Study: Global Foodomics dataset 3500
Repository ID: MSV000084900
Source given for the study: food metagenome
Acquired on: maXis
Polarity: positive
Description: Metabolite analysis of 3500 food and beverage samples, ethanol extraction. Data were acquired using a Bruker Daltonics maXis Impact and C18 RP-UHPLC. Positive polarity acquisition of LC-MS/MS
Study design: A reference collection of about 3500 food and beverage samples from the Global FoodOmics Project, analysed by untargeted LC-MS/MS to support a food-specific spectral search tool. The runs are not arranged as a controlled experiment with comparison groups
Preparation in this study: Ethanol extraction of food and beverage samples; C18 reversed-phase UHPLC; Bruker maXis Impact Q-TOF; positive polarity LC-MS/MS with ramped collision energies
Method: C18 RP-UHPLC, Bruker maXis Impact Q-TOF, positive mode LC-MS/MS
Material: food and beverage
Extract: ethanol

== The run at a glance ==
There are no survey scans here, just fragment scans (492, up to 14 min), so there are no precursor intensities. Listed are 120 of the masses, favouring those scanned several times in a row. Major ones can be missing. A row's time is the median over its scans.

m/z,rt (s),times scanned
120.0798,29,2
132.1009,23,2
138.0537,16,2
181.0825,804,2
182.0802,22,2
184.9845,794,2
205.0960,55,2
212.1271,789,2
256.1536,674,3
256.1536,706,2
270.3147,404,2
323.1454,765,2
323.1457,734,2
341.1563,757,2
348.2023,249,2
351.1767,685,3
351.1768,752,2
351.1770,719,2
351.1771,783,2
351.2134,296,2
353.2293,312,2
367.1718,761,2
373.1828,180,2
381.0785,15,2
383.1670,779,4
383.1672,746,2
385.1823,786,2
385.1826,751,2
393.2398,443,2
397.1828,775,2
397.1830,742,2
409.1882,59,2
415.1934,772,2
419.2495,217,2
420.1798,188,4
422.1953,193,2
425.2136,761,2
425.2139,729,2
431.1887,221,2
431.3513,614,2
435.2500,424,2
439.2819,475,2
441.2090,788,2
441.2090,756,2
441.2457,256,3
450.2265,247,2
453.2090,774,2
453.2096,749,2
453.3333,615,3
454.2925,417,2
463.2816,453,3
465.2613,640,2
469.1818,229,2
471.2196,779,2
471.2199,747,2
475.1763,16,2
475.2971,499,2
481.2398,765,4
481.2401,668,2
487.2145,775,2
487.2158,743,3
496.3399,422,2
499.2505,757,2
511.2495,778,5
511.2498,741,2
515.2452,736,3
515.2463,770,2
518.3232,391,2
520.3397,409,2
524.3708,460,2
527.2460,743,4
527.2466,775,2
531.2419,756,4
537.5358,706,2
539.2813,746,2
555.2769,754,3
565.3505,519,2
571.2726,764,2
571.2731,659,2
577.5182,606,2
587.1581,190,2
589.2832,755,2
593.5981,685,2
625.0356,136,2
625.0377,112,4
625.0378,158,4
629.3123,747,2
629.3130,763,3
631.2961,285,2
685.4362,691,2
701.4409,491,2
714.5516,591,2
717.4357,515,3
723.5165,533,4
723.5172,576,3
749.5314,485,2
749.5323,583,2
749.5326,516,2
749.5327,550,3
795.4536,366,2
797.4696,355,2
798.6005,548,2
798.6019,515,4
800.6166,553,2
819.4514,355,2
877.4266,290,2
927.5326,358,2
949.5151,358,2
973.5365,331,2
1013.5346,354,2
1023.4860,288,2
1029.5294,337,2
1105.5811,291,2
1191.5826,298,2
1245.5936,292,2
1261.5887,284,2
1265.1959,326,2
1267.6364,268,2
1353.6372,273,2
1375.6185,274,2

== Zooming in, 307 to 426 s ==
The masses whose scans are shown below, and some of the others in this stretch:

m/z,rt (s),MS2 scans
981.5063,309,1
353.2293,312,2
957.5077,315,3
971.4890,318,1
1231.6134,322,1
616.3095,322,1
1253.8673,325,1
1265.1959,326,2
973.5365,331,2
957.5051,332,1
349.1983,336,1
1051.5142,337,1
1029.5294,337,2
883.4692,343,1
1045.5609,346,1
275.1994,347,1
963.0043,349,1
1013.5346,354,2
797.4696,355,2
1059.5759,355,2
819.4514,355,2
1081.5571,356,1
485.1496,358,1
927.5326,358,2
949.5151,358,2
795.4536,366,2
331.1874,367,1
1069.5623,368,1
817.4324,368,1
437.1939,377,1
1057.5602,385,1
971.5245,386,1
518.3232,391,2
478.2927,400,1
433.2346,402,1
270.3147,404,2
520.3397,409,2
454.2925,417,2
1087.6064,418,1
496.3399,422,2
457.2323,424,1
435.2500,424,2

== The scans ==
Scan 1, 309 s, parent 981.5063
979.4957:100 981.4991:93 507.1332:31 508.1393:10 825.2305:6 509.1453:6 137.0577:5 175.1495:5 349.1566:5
Best ion formula, uncertain: C48H78NaO19+. Another ion of the same compound would help confirm this.

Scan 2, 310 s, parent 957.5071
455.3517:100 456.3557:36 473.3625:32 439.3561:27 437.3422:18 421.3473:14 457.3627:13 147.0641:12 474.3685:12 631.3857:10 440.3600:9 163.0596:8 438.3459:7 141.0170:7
Ion C48H77O19+, likely [M+H]+ of C48H76O19; structure open. Confidence 0.95.
Peak assignments: m/z 141.0170 C6H5O4+ | m/z 147.0641 C6H11O4+ | m/z 163.0596 C6H11O5+ | m/z 439.3561 C30H47O2+ | m/z 455.3517 C30H47O3+ | m/z 457.3627 C30H49O3+ | m/z 473.3625 C30H49O4+

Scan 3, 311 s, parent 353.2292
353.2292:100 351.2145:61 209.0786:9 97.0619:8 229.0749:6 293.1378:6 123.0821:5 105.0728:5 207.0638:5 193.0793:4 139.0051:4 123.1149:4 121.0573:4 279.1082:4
Best ion formula, uncertain: C18H34NaO5+. This scan alone may not settle the call.

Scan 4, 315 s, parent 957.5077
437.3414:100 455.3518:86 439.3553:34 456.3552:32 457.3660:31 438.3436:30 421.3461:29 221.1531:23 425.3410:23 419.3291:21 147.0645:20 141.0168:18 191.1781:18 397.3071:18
Ion C48H77O19+, likely [M+H]+ of C48H76O19; structure open. This scan alone may not settle the call. Confidence 0.91.
Peak assignments: m/z 141.0168 C6H5O4+ | m/z 147.0645 C6H11O4+ | m/z 191.1781 C14H23+ | m/z 221.1531 C14H21O2+ | m/z 397.3071 C27H41O2+ | m/z 425.3410 C29H45O2+ | m/z 439.3553 C30H47O2+ | m/z 455.3518 C30H47O3+ | m/z 457.3660 C30H49O3+

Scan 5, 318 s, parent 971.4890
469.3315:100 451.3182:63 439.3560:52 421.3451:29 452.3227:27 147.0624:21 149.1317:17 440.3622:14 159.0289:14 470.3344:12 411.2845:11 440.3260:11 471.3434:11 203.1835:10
Ion C48H75O20+, likely [M+H]+ of C48H74O20; structure open. This scan alone may not settle the call. Confidence 0.82.
Peak assignments: m/z 147.0624 C6H11O4+ | m/z 149.1317 C11H17+ | m/z 159.0289 C6H7O5+ | m/z 411.2845 C27H39O3+ | m/z 439.3560 C30H47O2+ | m/z 471.3434 C30H47O4+

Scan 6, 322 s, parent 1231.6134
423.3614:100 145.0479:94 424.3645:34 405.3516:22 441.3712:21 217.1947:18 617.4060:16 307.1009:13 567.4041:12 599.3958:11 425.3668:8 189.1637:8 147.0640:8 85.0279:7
Ion C60H95O26+, likely [M+H]+ of C60H94O26; structure open. Confidence 0.70.
Candidates for C60H94O26 [M+H]+, with the chance of each: CC1=C(OC2OC(CO)C(O)C(O)C2O)C(=O)CC(OC2CC(C)(C)CC3C4=CCC5C6(C)CCC(OC7OC(C(=O)O)C(O)C(O)C7OC7OC(CO)C(O)C(O)C7OC7OC(C)C(O)C(O)C7O)C(C)(CO)C6CCC5(C)C4(C)CCC23C)O1 18% | not listed 82%
Peak assignments: m/z 85.0279 C4H5O2+ | m/z 145.0479 C6H9O4+ | m/z 147.0640 C6H11O4+ | m/z 189.1637 C14H21+ | m/z 217.1947 C16H25+ | m/z 307.1009 C12H19O9+ | m/z 423.3614 C30H47O+ | m/z 441.3712 C30H49O2+

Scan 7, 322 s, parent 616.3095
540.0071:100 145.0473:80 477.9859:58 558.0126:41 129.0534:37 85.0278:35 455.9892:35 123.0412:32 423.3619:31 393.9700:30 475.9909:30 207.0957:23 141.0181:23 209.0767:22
No confident match or formula.

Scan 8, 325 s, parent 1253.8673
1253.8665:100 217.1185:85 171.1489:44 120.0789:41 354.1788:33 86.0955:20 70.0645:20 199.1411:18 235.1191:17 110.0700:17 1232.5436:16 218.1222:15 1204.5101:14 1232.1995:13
By mass alone: 86.0955 C5H12N+, 70.0645 C4H8N+. Commonly read as 86.0955 (leucine or isoleucine immonium), 70.0645 (proline immonium), though other structures fit.

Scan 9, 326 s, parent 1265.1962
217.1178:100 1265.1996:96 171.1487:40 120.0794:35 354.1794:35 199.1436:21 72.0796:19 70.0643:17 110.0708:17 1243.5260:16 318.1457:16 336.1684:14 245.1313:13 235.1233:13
By mass alone: 72.0796 C4H10N+, 70.0643 C4H8N+. Commonly read as 70.0643 (proline immonium), though other structures fit.

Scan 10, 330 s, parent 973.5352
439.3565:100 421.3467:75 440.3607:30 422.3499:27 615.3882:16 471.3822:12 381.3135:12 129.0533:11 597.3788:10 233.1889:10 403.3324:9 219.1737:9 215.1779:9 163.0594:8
Ion C49H81O19+, likely [M+H]+ of C49H80O19; structure open. Confidence 0.98.
Peak assignments: m/z 129.0533 C6H9O3+ | m/z 163.0594 C6H11O5+ | m/z 215.1779 C16H23+ | m/z 219.1737 C15H23O+ | m/z 233.1889 C16H25O+ | m/z 381.3135 C27H41O+ | m/z 403.3324 C30H43+ | m/z 439.3565 C30H47O2+ | m/z 471.3822 C31H51O3+

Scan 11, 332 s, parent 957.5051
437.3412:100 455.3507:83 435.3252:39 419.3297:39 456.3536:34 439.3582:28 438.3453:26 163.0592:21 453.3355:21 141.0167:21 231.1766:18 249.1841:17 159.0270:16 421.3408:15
Best ion formula, uncertain: C48H77O19+. Confidence 0.82.
Peak assignments: m/z 141.0167 C6H5O4+ | m/z 159.0270 C6H7O5+ | m/z 163.0592 C6H11O5+ | m/z 249.1841 C16H25O2+ | m/z 421.3408 C30H45O+ | m/z 439.3582 C30H47O2+ | m/z 455.3507 C30H47O3+

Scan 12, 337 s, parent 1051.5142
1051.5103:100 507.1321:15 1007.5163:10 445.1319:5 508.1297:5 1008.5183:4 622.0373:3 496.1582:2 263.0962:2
[M+Na]+ of C51H80O21; a weak lead is Pisumsaponin I, CC1OC(OC2C(OC3C(OC4CCC5(C)C(CCC6(C)C5CC=C5C7CC(C)(C)CC(OC(=O)CC(=O)O)C7(C)CCC56C)C4(C)CO)OC(C(=O)O)C(O)C3O)OC(CO)C(O)C2O)C(O)C(O)C1O or something close to it. Confidence 0.62.
Candidates for C51H80O21 [M+Na]+, with the chance of each: Pisumsaponin I, CC1OC(OC2C(OC3C(OC4CCC5(C)C(CCC6(C)C5CC=C5C7CC(C)(C)CC(OC(=O)CC(=O)O)C7(C)CCC56C)C4(C)CO)OC(C(=O)O)C(O)C3O)OC(CO)C(O)C2O)C(O)C(O)C1O 23% | 3-(4'O-Malonyl)Rha(1-2)Gal(1-2)GluA-Soyasaponenol B( NMR), CC1OC(OC2C(OC3C(OC4CCC5(C)C(CCC6(C)C5CC=C5C7CC(C)(C)CC(O)C7(C)CCC56C)C4(C)CO)OC(C(=O)O)C(O)C3O)OC(CO)C(O)C2O)C(O)C(O)C1OC(=O)CC(=O)O 8% | CC1OC(OC2CCC3(C)C(CCC4(C)C3C=CC35OCC6(CCC(C)(C)CC63)C(O)CC45C)C2(C)CO)C(OC2OC(COC(=O)CC(=O)O)C(O)C(O)C2O)C(OC2OC(CO)C(O)C(O)C2O)C1O 6% | not listed 63%
Peak assignments: m/z 1007.5163 C50H80NaO19+ | m/z 1051.5103 C51H80NaO21+ precursor

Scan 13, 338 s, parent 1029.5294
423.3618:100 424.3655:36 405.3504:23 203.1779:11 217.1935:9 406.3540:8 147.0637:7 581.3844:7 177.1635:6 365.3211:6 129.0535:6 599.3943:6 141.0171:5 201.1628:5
Comes out with scan 12, and together they fit one molecule, C51H80O21, as [M+Na]+ there and [M+H]+ here. Pisumsaponin I, CC1OC(OC2C(OC3C(OC4CCC5(C)C(CCC6(C)C5CC=C5C7CC(C)(C)CC(OC(=O)CC(=O)O)C7(C)CCC56C)C4(C)CO)OC(C(=O)O)C(O)C3O)OC(CO)C(O)C2O)C(O)C(O)C1O or a close isomer (C51H80O21, [M+H]+). Confidence 0.92. Likely class: Prenol lipids.
Peak assignments: m/z 129.0535 C6H9O3+ | m/z 141.0171 C6H5O4+ | m/z 147.0637 C6H11O4+ | m/z 177.1635 C13H21+ | m/z 201.1628 C15H21+ | m/z 203.1779 C15H23+ | m/z 217.1935 C16H25+ | m/z 365.3211 C27H41+ | m/z 423.3618 C30H47O+

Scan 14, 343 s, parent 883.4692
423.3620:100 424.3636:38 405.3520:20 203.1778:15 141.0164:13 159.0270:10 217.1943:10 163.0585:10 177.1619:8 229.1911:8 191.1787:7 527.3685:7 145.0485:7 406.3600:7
Ion C45H71O17+, likely [M+H]+ of C45H70O17; structure open. Confidence 0.78.
Peak assignments: m/z 141.0164 C6H5O4+ | m/z 145.0485 C6H9O4+ | m/z 159.0270 C6H7O5+ | m/z 163.0585 C6H11O5+ | m/z 177.1619 C13H21+ | m/z 191.1787 C14H23+ | m/z 203.1778 C15H23+ | m/z 217.1943 C16H25+ | m/z 229.1911 C17H25+ | m/z 423.3620 C30H47O+

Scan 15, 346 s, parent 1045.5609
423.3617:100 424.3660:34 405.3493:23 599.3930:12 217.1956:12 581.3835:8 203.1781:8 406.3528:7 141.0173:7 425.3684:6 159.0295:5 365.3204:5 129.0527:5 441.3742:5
Ion C52H85O21+, likely [M+H]+ of C52H84O21; structure open. Confidence 0.94.
Candidates for C52H84O21 [M+H]+, with the chance of each: CC1OC(OC2C(OC3C(OC4CCC5(C)C(CCC6(C)C5CC=C5C7CC(C)(C)CC(OC8OCC(O)C(O)C8O)C7(C)CCC56C)C4(C)CO)OC(C(=O)O)C(O)C3O)OCC(O)C2O)C(O)C(O)C1O 18% | not listed 82%
Peak assignments: m/z 129.0527 C6H9O3+ | m/z 141.0173 C6H5O4+ | m/z 203.1781 C15H23+ | m/z 217.1956 C16H25+ | m/z 365.3204 C27H41+ | m/z 405.3493 C30H45+ | m/z 423.3617 C30H47O+ | m/z 441.3742 C30H49O2+

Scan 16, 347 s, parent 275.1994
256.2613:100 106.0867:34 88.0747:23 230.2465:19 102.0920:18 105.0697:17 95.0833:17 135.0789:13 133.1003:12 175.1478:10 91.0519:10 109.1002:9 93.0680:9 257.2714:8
By mass alone: 106.0867 C4H12NO2+.

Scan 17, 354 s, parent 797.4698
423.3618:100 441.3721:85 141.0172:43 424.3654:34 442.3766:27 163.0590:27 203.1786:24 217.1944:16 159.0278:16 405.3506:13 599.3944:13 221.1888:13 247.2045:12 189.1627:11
[M+H]+ of C42H68O14; a weak lead is Soyasaponin III, CC1(C)CC(O)C2(C)CCC3(C)C(=CCC4C5(C)CCC(OC6OC(C(=O)O)C(O)C(O)C6OC6OC(CO)C(O)C(O)C6O)C(C)(CO)C5CCC43C)C2C1 or something close to it. Confidence 0.69. Likely class: Prenol lipids.
Peak assignments: m/z 141.0172 C6H5O4+ | m/z 159.0278 C6H7O5+ | m/z 163.0590 C6H11O5+ | m/z 189.1627 C14H21+ | m/z 203.1786 C15H23+ | m/z 217.1944 C16H25+ | m/z 221.1888 C15H25O+ | m/z 247.2045 C17H27O+ | m/z 423.3618 C30H47O+ | m/z 441.3721 C30H49O2+

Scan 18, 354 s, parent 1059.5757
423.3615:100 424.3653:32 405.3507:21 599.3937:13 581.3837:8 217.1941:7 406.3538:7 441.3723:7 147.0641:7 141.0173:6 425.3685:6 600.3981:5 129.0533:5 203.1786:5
Ion C53H87O21+, likely [M+H]+ of C53H86O21; structure open. Confidence 0.88.
Peak assignments: m/z 129.0533 C6H9O3+ | m/z 141.0173 C6H5O4+ | m/z 147.0641 C6H11O4+ | m/z 203.1786 C15H23+ | m/z 217.1941 C16H25+ | m/z 423.3615 C30H47O+ | m/z 441.3723 C30H49O2+

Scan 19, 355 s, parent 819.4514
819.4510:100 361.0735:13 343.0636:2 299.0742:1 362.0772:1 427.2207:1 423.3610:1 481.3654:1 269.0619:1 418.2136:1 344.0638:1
Elutes with scan 17, and together they fit one molecule, C42H68O14, as [M+H]+ there and [M+Na]+ here. [M+Na]+ of C42H68O14; a weak lead is Soyasaponin III, CC1(C)CC(O)C2(C)CCC3(C)C(=CCC4C5(C)CCC(OC6OC(C(=O)O)C(O)C(O)C6OC6OC(CO)C(O)C(O)C6O)C(C)(CO)C5CCC43C)C2C1 or something close to it. Confidence 0.58. Likely class: Prenol lipids.

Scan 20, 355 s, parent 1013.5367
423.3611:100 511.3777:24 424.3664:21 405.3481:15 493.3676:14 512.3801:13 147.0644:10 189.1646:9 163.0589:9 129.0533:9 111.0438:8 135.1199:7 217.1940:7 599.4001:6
Ion C51H81O20+, likely [M+H]+ of C51H80O20; structure open. Confidence 0.77.
Candidates for C51H80O20 [M+H]+, with the chance of each: CC1OC(OC2C(OC3C(OC4CCC5(C)C(CCC6(C)C5CC=C5C7CC(C)(C)CC(OC=CC(=O)O)C7(C)CCC56C)C4(C)CO)OC(C(=O)O)C(O)C3O)OC(CO)C(O)C2O)C(O)C(O)C1O 45% | not listed 55%
Peak assignments: m/z 111.0438 C6H7O2+ | m/z 129.0533 C6H9O3+ | m/z 147.0644 C6H11O4+ | m/z 163.0589 C6H11O5+ | m/z 217.1940 C16H25+ | m/z 405.3481 C30H45+ | m/z 423.3611 C30H47O+ | m/z 599.4001 C29H59O12+

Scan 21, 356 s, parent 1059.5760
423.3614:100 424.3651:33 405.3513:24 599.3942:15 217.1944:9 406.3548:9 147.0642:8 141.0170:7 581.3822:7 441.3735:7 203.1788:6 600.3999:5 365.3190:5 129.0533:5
Ion C53H87O21+, likely [M+H]+ of C53H86O21; structure open. Confidence 0.88.
Peak assignments: m/z 129.0533 C6H9O3+ | m/z 141.0170 C6H5O4+ | m/z 147.0642 C6H11O4+ | m/z 203.1788 C15H23+ | m/z 217.1944 C16H25+ | m/z 365.3190 C27H41+ | m/z 423.3614 C30H47O+ | m/z 441.3735 C30H49O2+

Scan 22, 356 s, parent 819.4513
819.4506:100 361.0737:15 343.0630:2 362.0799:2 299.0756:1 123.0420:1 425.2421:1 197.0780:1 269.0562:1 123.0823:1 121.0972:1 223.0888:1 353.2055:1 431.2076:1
Elutes with scan 17, and the two masses fit one molecule, C42H68O14, as [M+H]+ there and [M+Na]+ here. So this ion is probably C42H68NaO14+.
Candidates for C42H68O14 [M+Na]+, with the chance of each: Soyasaponin III, CC1(C)CC(O)C2(C)CCC3(C)C(=CCC4C5(C)CCC(OC6OC(C(=O)O)C(O)C(O)C6OC6OC(CO)C(O)C(O)C6O)C(C)(CO)C5CCC43C)C2C1 38% | CC1(C)CC2C3=CCC4C5(C)CCC(OC6OC(C(=O)O)C(O)C(O)C6OC6OC(CO)C(O)C(O)C6O)C(C)(CO)C5CCC4(C)C3(C)CCC2(C)CC1O 11% | CC1(C)CCC2(CO)C(O)CC3(C)C(=CCC4C5(C)CCC(OC6OC(C(=O)O)C(O)C(O)C6OC6OC(CO)C(O)C(O)C6O)C(C)(C)C5CCC43C)C2C1 4% | not listed 47%
Peak assignments: m/z 299.0756 C13H15O8+ | m/z 819.4506 C42H68NaO14+ precursor

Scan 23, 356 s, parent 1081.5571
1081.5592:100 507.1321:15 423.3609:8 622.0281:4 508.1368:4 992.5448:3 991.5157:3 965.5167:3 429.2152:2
Elutes with scan 18, and the two masses fit one molecule, C53H86O21, as [M+H]+ there and [M+Na]+ here. That would make the ion C53H86NaO21+.

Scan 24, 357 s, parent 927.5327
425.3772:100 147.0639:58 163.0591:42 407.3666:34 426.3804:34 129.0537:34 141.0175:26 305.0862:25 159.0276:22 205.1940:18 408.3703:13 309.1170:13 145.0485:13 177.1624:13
Ion C48H79O17+, likely [M+H]+ of C48H78O17; structure open. Confidence 0.98. Likely class: Organooxygen compounds.
Peak assignments: m/z 129.0537 C6H9O3+ | m/z 141.0175 C6H5O4+ | m/z 145.0485 C6H9O4+ | m/z 147.0639 C6H11O4+ | m/z 159.0276 C6H7O5+ | m/z 163.0591 C6H11O5+ | m/z 177.1624 C13H21+ | m/z 205.1940 C15H25+ | m/z 305.0862 C12H17O9+ | m/z 309.1170 C12H21O9+ | m/z 407.3666 C30H47+ | m/z 425.3772 C30H49O+

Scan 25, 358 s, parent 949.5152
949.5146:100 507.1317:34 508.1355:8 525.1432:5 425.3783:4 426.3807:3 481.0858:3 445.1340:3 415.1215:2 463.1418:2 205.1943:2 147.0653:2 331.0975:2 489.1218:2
Comes out with scan 24, and together they fit one molecule, C48H78O17, as [M+H]+ there and [M+Na]+ here. So this ion is probably C48H78NaO17+.

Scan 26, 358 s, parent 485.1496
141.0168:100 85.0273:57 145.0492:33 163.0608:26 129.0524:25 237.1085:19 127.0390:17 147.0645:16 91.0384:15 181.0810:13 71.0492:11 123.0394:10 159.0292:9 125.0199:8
The ion is C18H29O15+. Confidence 0.99. Likely class: Organooxygen compounds.
Peak assignments: m/z 71.0492 C4H7O+ | m/z 85.0273 C4H5O2+ | m/z 91.0384 C3H7O3+ | m/z 127.0390 C6H7O3+ | m/z 129.0524 C6H9O3+ | m/z 141.0168 C6H5O4+ | m/z 145.0492 C6H9O4+ | m/z 147.0645 C6H11O4+ | m/z 159.0292 C6H7O5+ | m/z 237.1085 C13H17O4+

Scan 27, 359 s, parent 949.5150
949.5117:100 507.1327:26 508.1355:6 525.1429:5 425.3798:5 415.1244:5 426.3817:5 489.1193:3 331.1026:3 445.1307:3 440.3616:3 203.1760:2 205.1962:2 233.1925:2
Appears at about the same time as scan 24, and the two masses fit one molecule, C48H78O17, as [M+H]+ there and [M+Na]+ here. The ion is then C48H78NaO17+.

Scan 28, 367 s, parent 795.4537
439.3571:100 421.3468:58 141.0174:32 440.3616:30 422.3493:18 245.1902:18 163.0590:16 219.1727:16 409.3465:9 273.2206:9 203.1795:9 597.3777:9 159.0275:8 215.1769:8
Likely CC1(C)CC(=O)C2(C)CCC3(C)C(=CCC4C5(C)CCC(OC6OC(C(=O)O)C(O)C(O)C6OC6OC(CO)C(O)C(O)C6O)C(C)(CO)C5CCC43C)C2C1 or a close isomer (C42H66O14, [M+H]+). Confidence 0.87.
Peak assignments: m/z 141.0174 C6H5O4+ | m/z 159.0275 C6H7O5+ | m/z 163.0590 C6H11O5+ | m/z 203.1795 C15H23+ | m/z 215.1769 C16H23+ | m/z 219.1727 C15H23O+ | m/z 245.1902 C17H25O+ | m/z 273.2206 C19H29O+ | m/z 409.3465 C29H45O+ | m/z 439.3571 C30H47O2+

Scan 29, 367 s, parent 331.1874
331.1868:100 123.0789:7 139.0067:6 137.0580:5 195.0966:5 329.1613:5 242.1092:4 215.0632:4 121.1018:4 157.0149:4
Ion C18H28NaO4+, likely [M+Na]+ of C18H28O4; structure open.

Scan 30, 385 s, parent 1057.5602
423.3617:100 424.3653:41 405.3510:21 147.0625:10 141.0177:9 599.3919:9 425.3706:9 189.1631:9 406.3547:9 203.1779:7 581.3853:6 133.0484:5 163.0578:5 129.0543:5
The ion is C53H85O21+. Confidence 0.94.
Peak assignments: m/z 129.0543 C6H9O3+ | m/z 133.0484 C5H9O4+ | m/z 141.0177 C6H5O4+ | m/z 147.0625 C6H11O4+ | m/z 163.0578 C6H11O5+ | m/z 189.1631 C14H21+ | m/z 203.1779 C15H23+ | m/z 423.3617 C30H47O+

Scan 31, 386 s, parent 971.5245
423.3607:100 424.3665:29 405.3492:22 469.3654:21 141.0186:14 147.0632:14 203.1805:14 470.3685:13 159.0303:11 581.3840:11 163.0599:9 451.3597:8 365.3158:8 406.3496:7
Ion C49H79O19+, likely [M+H]+ of C49H78O19; structure open. Confidence 0.93.
Peak assignments: m/z 141.0186 C6H5O4+ | m/z 147.0632 C6H11O4+ | m/z 163.0599 C6H11O5+ | m/z 365.3158 C27H41+ | m/z 405.3492 C30H45+ | m/z 423.3607 C30H47O+ | m/z 451.3597 C24H51O7+ | m/z 469.3654 C31H49O3+

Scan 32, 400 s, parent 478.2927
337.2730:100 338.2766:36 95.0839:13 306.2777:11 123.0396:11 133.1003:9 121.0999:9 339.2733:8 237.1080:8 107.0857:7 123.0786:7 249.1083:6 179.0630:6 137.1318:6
lysophosphatidylethanolamine; LPE 18:2; C23H44NO7P; [M+H]+. The chain is known only by its carbons and double bonds.
Peak assignments: m/z 95.0839 C7H11+ | m/z 107.0857 C8H11+ | m/z 121.0999 C9H13+ | m/z 123.0786 C8H11O+ | m/z 133.1003 C10H13+ | m/z 137.1318 C10H17+ | m/z 237.1080 C13H17O4+ | m/z 249.1083 C14H17O4+ | m/z 306.2777 C20H36NO+ | m/z 337.2730 C21H37O3+

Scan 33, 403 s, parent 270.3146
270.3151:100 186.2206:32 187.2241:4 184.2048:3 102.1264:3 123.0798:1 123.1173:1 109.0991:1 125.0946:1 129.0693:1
The ion is C18H40N+. Confidence 1.00.
Peak assignments: m/z 102.1264 C6H16N+ | m/z 184.2048 C12H26N+ | m/z 186.2206 C12H28N+ | m/z 270.3151 C18H40N+ precursor

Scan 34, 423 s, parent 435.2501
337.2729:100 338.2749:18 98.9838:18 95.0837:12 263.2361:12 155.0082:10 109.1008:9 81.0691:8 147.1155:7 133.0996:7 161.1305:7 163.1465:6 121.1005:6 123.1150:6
A weak lead: LPA 18:2, C21H39O7P, [M+H]+. Confidence 0.57.
Peak assignments: m/z 81.0691 C6H9+ | m/z 95.0837 C7H11+ | m/z 98.9838 H4O4P+ | m/z 109.1008 C8H13+ | m/z 121.1005 C9H13+ | m/z 123.1150 C9H15+ | m/z 133.0996 C10H13+ | m/z 147.1155 C11H15+ | m/z 155.0082 C3H8O5P+ | m/z 161.1305 C12H17+ | m/z 163.1465 C12H19+ | m/z 263.2361 C18H31O+ | m/z 337.2729 C21H37O3+

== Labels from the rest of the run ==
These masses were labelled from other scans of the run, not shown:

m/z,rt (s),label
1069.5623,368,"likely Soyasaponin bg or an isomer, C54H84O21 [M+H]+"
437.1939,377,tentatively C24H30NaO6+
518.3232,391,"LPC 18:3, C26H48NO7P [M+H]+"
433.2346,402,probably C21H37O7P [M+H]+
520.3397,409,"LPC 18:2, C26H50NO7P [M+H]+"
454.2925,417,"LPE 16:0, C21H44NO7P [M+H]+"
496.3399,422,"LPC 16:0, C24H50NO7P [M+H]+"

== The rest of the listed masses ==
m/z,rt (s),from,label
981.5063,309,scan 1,tentatively C48H78NaO19+
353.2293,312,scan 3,tentatively C18H34NaO5+
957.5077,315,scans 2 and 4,probably C48H76O19 [M+H]+
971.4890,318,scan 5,probably C48H74O20 [M+H]+
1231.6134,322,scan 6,probably C60H94O26 [M+H]+
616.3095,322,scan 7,unassigned
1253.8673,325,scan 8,unassigned
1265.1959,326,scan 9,unassigned
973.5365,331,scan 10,probably C49H80O19 [M+H]+
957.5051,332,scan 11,tentatively C48H77O19+
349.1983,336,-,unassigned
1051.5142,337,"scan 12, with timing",probably [M+Na]+ of the molecule that gives 1029.5294 (Pisumsaponin I or an isomer)
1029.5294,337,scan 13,"Pisumsaponin I or an isomer, C51H80O21 [M+H]+"
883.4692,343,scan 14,probably C45H70O17 [M+H]+
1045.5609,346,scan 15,probably C52H84O21 [M+H]+
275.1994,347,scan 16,unassigned
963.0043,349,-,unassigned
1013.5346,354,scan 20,probably C51H80O20 [M+H]+
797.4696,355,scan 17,"tentatively Soyasaponin III or an isomer, C42H68O14 [M+H]+"
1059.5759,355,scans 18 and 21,probably C53H86O21 [M+H]+
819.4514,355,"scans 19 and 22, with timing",probably [M+Na]+ of the molecule that gives 797.4696 (tentatively Soyasaponin III or an isomer)
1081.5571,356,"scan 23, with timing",probably [M+Na]+ of the molecule that gives 1059.5759 (C53H86O21)
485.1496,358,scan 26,C18H29O15+
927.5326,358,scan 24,probably C48H78O17 [M+H]+
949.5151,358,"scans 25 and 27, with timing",probably [M+Na]+ of the molecule that gives 927.5326 (C48H78O17)
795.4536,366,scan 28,"likely CC1(C)CC(=O)C2(C)CCC3(C)C(=CCC4C5(C)CCC(OC6OC(C(=O)O)C(O)C(O)C6OC6OC(CO)C(O)C(O)C6O)C(C)(CO)C5CCC43C)C2C1 or an isomer, C42H66O14 [M+H]+"
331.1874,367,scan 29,probably C18H28O4 [M+Na]+
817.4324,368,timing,probably [M+Na]+ of the molecule that gives 795.4536 (C42H66O14)
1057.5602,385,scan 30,C53H85O21+
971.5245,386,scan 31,probably C49H78O19 [M+H]+
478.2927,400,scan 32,"LPE 18:2, C23H44NO7P [M+H]+"
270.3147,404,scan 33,C18H40N+
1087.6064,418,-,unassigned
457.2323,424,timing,probably [M+Na]+ of the molecule that gives 435.2500 (tentatively LPA 18:2)
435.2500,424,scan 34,"tentatively LPA 18:2, C21H39O7P [M+H]+"

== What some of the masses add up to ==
- At 337 s, 2 masses probably come from one molecule, Pisumsaponin I or an isomer (C51H80O21): 1029.5294 [M+H]+ and 1051.5142 [M+Na]+.
- At 355 s, 2 masses probably come from one molecule, tentatively Soyasaponin III or an isomer (C42H68O14): 797.4696 [M+H]+ and 819.4514 [M+Na]+.
- At 355 s, 2 masses probably come from one molecule, C53H86O21: 1059.5759 [M+H]+ and 1081.5571 [M+Na]+.
- At 358 s, 2 masses probably come from one molecule, C48H78O17: 927.5326 [M+H]+ and 949.5151 [M+Na]+.
- At 366 s, 2 masses probably come from one molecule, likely CC1(C)CC(=O)C2(C)CCC3(C)C(=CCC4C5(C)CCC(OC6OC(C(=O)O)C(O)C(O)C6OC6OC(CO)C(O)C(O)C6O)C(C)(CO)C5CCC43C)C2C1 or an isomer (C42H66O14): 795.4536 [M+H]+ and 817.4324 [M+Na]+.
- At 424 s, 2 masses probably come from one molecule, tentatively LPA 18:2 (C21H39O7P): 435.2500 [M+H]+ and 457.2323 [M+Na]+.